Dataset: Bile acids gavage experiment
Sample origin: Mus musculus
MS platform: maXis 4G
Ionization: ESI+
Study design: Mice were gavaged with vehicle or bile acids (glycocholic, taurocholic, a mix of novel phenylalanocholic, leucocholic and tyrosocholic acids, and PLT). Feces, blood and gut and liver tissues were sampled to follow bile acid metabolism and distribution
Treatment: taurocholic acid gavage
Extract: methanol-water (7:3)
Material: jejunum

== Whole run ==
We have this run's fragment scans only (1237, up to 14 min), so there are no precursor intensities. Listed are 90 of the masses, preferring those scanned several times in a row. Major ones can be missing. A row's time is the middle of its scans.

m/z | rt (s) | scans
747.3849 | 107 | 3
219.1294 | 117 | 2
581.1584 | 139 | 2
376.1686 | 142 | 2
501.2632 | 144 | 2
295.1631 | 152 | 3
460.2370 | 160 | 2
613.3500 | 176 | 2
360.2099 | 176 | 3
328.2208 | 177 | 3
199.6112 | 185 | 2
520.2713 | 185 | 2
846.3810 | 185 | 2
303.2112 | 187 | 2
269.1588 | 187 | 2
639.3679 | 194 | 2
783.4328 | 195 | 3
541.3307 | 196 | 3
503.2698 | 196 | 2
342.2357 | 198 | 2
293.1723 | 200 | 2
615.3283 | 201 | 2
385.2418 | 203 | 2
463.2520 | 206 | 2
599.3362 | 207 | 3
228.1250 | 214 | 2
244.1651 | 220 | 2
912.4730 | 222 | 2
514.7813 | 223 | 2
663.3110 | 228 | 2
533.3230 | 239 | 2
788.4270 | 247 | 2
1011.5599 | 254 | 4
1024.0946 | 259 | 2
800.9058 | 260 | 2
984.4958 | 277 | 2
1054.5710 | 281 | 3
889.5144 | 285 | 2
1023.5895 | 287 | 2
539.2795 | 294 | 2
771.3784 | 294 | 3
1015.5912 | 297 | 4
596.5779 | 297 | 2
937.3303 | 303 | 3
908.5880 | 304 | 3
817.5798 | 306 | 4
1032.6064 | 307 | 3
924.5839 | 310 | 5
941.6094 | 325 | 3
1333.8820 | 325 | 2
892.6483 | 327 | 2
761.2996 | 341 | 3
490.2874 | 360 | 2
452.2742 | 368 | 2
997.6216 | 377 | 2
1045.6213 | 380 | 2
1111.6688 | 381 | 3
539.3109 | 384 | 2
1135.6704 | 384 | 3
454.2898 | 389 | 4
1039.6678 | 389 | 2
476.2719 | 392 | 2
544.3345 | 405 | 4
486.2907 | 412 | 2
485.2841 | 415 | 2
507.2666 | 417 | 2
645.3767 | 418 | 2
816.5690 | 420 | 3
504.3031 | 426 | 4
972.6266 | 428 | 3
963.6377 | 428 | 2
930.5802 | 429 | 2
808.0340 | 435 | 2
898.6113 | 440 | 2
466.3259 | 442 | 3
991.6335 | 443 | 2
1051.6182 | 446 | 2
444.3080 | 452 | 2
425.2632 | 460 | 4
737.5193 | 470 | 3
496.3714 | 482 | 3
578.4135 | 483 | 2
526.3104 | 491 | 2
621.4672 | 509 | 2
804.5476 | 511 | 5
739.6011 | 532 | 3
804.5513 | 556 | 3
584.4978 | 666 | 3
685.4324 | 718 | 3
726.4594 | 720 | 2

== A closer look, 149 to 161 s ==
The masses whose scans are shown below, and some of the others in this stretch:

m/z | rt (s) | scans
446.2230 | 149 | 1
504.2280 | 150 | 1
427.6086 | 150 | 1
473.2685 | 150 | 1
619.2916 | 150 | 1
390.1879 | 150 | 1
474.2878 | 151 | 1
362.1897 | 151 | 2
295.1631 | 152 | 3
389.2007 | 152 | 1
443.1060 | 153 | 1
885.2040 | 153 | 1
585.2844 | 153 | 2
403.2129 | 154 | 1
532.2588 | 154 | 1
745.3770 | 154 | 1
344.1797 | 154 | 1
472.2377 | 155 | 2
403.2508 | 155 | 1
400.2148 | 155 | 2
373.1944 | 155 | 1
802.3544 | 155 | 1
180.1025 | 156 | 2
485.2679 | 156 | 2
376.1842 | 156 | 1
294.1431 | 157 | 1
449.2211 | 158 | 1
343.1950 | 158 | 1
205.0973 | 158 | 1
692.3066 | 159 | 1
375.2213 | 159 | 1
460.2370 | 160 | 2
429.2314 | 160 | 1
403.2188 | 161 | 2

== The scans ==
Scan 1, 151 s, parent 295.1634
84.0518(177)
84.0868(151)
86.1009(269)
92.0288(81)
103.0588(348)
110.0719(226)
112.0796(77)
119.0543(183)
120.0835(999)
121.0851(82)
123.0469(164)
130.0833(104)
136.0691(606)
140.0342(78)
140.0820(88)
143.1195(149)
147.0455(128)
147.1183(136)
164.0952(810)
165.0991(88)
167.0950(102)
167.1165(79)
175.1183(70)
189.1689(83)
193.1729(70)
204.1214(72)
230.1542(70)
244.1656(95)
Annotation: Tentative composition C15H23N2O4+. Some main peaks are unassigned, so the spectrum may be mixed.

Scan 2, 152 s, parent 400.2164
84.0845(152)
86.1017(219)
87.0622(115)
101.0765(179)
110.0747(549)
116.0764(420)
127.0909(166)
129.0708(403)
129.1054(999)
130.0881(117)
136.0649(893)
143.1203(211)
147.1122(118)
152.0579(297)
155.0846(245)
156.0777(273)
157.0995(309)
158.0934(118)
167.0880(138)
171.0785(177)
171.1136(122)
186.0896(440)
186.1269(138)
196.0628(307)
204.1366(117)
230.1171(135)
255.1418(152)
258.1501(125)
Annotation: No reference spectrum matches. No confident formula. Fragments with one fitting formula: 147.1122 C6H15N2O2+, 129.0708 C10H9+.

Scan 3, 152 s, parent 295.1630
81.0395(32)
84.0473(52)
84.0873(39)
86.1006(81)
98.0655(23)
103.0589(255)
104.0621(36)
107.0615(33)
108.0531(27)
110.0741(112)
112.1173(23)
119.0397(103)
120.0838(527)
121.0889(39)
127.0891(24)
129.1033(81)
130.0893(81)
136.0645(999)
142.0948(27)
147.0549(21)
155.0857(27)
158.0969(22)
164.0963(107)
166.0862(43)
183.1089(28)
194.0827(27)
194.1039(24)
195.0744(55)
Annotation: Tentative composition C15H23N2O4+. A better scan would help confirm this.

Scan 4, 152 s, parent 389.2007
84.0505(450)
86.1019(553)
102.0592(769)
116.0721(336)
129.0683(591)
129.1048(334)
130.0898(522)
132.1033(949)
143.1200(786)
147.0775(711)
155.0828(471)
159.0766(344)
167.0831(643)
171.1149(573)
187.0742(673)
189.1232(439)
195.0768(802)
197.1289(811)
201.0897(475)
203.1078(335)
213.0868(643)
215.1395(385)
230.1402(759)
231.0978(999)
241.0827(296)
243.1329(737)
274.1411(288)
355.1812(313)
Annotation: Tentative composition C16H29N4O7+.

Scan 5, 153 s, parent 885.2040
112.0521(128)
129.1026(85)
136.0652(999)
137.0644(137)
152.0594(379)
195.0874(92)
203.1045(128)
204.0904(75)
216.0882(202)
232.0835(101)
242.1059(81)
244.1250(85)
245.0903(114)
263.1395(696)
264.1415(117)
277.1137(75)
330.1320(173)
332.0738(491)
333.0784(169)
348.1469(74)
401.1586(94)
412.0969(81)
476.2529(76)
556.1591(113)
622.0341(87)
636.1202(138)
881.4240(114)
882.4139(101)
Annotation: [M+H]+ of C30H38N12O16P2; a weak lead is Cc1cn(C2CC(OP(=O)(O)OCC3OC(n4cnc5c(N)ncnc54)CC3OP(=O)(O)OCC3OC(n4cnc5c(=O)[nH]c(N)nc54)CC3O)C(CO)O2)c(=O)[nH]c1=O or something close to it. Confidence 0.50. Class: Pyrimidine nucleotides.
Peaks:
129.1026 C6H13N2O+
Structure candidates for C30H38N12O16P2 [M+H]+, most likely first:
Cc1cn(C2CC(OP(=O)(O)OCC3OC(n4cnc5c(N)ncnc54)CC3OP(=O)(O)OCC3OC(n4cnc5c(=O)[nH]c(N)nc54)CC3O)C(CO)O2)c(=O)[nH]c1=O (0.34)
Cc1cn(C2CC(O)C(COP(=O)(O)OC3CC(n4cnc5c(=O)[nH]c(N)nc54)OC3COP(=O)(O)OC3CC(n4cnc5c(N)ncnc54)OC3CO)O2)c(=O)[nH]c1=O (0.17)
Cc1cn(C2CC(OP(=O)(O)OCC3OC(n4cnc5c(=O)[nH]c(N)nc54)CC3OP(=O)(O)OCC3OC(n4cnc5c(N)ncnc54)CC3O)C(CO)O2)c(=O)[nH]c1=O (0.14)
Cc1cn(C2CC(O)C(COP(=O)(O)OC3CC(n4cnc5c(N)ncnc54)OC3COP(=O)(O)OC3CC(n4cnc5c(=O)[nH]c(N)nc54)OC3CO)O2)c(=O)[nH]c1=O (0.05)
Cc1cn(C2CC(OP(=O)(O)OCC3OC(n4cnc5c(=O)[nH]c(N)nc54)CC3O)C(COP(=O)(O)OC3CC(n4cnc5c(N)ncnc54)OC3CO)O2)c(=O)[nH]c1=O (0.03)
none of these (0.27)

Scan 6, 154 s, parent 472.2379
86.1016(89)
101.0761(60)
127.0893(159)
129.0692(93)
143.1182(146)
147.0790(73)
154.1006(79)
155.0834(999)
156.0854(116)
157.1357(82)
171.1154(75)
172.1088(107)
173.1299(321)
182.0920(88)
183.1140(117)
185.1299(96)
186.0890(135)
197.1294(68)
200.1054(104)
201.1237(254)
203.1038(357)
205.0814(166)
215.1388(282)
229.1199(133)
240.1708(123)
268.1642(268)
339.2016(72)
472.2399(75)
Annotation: Tentative composition C20H34N5O8+. This spectrum alone may not be enough to confirm it. Confidence 0.57.
Peaks:
129.0692 C10H9+
143.1182 C7H15N2O+
172.1088 C7H14N3O2+
182.0920 C8H12N3O2+
197.1294 C10H17N2O2+
201.1237 C9H17N2O3+
203.1038 C8H15N2O4+
205.0814 C7H13N2O5+
215.1388 C10H19N2O3+
240.1708 C12H22N3O2+
472.2399 precursor

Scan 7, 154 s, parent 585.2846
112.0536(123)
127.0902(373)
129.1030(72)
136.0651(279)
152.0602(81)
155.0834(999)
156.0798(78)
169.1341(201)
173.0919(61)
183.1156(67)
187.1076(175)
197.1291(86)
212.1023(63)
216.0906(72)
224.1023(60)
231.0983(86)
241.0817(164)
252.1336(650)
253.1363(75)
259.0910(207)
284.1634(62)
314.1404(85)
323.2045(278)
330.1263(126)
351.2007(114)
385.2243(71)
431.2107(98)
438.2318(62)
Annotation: Tentative composition C25H41N6O10+. A better scan would help confirm this. Confidence 0.72.
Peaks:
129.1030 C6H13N2O+
169.1341 C9H17N2O+
173.0919 C7H13N2O3+
187.1076 C8H15N2O3+
197.1291 C10H17N2O2+
212.1023 C9H14N3O3+
224.1023 C10H14N3O3+
241.0817 C10H13N2O5+
252.1336 C12H18N3O3+
323.2045 C11H27N6O5+
330.1263 C8H20N5O9+
431.2107 C13H31N6O10+
Structure candidates for C25H40N6O10 [M+H]+, most likely first:
CC(C)C(NC(=O)C1CCCN1C(=O)C1CCCN1C(=O)CN)C(=O)NC(CO)C(=O)NC(CCC(=O)O)C(=O)O (in silico) (0.12)
none of these (0.88)

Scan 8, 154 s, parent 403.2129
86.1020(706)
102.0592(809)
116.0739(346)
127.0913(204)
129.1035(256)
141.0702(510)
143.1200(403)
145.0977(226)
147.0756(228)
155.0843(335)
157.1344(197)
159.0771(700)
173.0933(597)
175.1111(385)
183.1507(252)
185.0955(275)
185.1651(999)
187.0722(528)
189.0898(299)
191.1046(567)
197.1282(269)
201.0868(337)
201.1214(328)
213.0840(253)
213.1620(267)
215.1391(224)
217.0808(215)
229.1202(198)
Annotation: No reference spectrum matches. No confident formula. Fragments with one fitting formula: 157.1344 C8H17N2O+, 145.0977 C6H13N2O2+, 141.0702 C11H9+.

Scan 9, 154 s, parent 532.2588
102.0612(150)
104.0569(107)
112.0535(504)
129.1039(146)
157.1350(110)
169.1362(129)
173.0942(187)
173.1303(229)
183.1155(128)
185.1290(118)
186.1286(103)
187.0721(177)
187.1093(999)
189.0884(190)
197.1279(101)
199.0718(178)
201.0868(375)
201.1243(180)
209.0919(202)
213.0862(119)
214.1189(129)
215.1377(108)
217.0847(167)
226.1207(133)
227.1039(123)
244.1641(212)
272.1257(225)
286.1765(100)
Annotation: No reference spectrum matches. No confident formula.

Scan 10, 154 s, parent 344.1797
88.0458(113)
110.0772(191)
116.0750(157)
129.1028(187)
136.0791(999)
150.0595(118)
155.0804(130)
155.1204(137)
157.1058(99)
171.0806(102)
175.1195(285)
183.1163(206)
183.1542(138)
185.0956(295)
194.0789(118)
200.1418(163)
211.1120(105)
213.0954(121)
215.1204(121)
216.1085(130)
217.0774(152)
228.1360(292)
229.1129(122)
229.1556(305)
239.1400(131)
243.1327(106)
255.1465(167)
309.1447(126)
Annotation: Tentative composition C15H26N3O6+. Another ion of the same compound would help confirm this.

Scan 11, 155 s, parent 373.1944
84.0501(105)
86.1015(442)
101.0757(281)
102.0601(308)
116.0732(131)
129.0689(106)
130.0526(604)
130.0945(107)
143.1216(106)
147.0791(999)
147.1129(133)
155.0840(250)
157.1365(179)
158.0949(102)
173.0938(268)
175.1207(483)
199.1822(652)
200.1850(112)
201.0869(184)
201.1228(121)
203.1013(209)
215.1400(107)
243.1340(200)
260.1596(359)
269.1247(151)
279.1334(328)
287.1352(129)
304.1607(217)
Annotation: Tentative composition C17H29N2O7+. Another ion of the same compound would help confirm this.

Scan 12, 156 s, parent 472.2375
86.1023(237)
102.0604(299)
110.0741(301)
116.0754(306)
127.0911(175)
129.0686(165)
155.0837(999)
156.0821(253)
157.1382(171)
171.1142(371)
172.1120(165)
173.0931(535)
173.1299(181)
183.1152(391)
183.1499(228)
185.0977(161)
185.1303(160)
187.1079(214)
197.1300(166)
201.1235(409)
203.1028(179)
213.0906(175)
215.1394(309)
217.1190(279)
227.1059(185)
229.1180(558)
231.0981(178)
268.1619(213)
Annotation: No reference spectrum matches. No confident formula. Fragments with one fitting formula: 172.1120 C12H14N+.

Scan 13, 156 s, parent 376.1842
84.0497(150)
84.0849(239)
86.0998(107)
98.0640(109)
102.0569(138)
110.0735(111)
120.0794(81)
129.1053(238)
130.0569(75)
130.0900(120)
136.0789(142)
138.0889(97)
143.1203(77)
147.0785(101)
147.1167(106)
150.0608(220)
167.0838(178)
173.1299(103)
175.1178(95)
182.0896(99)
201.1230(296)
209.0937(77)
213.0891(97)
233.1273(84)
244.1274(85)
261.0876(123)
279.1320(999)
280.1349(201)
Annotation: Tentative composition C19H26N3O5+. A better scan would help confirm this.

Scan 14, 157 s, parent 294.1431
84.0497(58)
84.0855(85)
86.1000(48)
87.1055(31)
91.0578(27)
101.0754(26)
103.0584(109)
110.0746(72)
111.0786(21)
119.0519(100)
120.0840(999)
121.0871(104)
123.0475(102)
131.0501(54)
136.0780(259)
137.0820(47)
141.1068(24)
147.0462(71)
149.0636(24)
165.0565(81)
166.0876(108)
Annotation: Tentative composition C14H20N3O4+. This spectrum alone may not be enough to confirm it. Some main peaks are unassigned, so the spectrum may be mixed.

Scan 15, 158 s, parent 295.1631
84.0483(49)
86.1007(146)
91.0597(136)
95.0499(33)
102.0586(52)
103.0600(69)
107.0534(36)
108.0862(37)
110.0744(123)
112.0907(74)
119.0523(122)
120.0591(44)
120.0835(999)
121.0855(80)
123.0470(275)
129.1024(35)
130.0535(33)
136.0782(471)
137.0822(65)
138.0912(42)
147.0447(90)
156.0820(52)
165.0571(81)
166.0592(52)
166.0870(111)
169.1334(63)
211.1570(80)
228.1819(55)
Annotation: Likely formula C15H22N2O4 ([M+H]+, ion C15H23N2O4+). Some main peaks are unassigned, so the spectrum may be mixed.

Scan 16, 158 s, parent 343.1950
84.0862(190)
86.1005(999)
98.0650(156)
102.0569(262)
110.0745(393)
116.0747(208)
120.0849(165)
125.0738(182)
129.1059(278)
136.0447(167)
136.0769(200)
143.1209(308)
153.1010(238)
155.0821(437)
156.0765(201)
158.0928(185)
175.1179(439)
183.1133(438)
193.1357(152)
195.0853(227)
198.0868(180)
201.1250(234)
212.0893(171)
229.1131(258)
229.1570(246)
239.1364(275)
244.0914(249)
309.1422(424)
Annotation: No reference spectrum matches. No confident formula.

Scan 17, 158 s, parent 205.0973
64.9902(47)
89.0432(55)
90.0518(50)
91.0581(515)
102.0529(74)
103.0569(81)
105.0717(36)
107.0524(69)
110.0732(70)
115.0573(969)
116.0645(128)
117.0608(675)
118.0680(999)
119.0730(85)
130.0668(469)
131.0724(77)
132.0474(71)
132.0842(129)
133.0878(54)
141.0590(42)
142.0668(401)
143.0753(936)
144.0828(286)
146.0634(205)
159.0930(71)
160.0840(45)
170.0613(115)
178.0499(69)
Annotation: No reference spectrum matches. No confident formula. Mass differences fit H2O + NH3 to 170.0613, C2H5NO2 to 130.0668.

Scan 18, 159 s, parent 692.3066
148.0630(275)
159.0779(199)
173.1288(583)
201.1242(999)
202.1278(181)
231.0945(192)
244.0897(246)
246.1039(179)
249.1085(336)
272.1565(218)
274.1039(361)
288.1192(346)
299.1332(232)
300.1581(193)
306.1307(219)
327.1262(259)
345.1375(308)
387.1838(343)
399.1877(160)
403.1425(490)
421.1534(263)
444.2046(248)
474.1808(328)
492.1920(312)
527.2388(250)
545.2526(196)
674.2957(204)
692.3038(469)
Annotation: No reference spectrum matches. Tentative formulas, best first: C36H46N5O7S+, score 0.10. Fragments with one fitting formula: 173.1288 C8H17N2O2+.

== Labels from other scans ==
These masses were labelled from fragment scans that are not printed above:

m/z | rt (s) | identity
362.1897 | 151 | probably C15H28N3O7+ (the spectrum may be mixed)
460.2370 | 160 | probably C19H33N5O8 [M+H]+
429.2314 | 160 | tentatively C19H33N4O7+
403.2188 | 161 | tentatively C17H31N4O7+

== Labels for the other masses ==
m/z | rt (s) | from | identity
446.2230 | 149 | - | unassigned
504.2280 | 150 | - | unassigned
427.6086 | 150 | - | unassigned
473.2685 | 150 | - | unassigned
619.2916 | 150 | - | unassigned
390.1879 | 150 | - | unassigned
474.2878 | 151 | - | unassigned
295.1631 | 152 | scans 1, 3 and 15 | probably C15H22N2O4 [M+H]+ (the spectrum may be mixed)
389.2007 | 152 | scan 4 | tentatively C16H29N4O7+
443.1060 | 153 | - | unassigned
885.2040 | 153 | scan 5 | tentatively Cc1cn(C2CC(OP(=O)(O)OCC3OC(n4cnc5c(N)ncnc54)CC3OP(=O)(O)OCC3OC(n4cnc5c(=O)[nH]c(N)nc54)CC3O)C(CO)O2)c(=O)[nH]c1=O or an isomer, C30H38N12O16P2 [M+H]+
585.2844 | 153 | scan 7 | tentatively C25H41N6O10+
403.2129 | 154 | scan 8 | unassigned
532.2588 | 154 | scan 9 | unassigned
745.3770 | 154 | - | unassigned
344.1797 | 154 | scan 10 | tentatively C15H26N3O6+
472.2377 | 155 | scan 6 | tentatively C20H34N5O8+
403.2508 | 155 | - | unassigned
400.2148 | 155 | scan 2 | unassigned
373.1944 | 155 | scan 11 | tentatively C17H29N2O7+
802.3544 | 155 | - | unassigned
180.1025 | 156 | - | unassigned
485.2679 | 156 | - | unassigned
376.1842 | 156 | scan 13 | tentatively C19H26N3O5+
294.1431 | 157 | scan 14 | tentatively C14H20N3O4+ (the spectrum may be mixed)
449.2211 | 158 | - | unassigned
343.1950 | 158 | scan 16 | unassigned
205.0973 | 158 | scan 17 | unassigned
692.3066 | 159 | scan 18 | unassigned
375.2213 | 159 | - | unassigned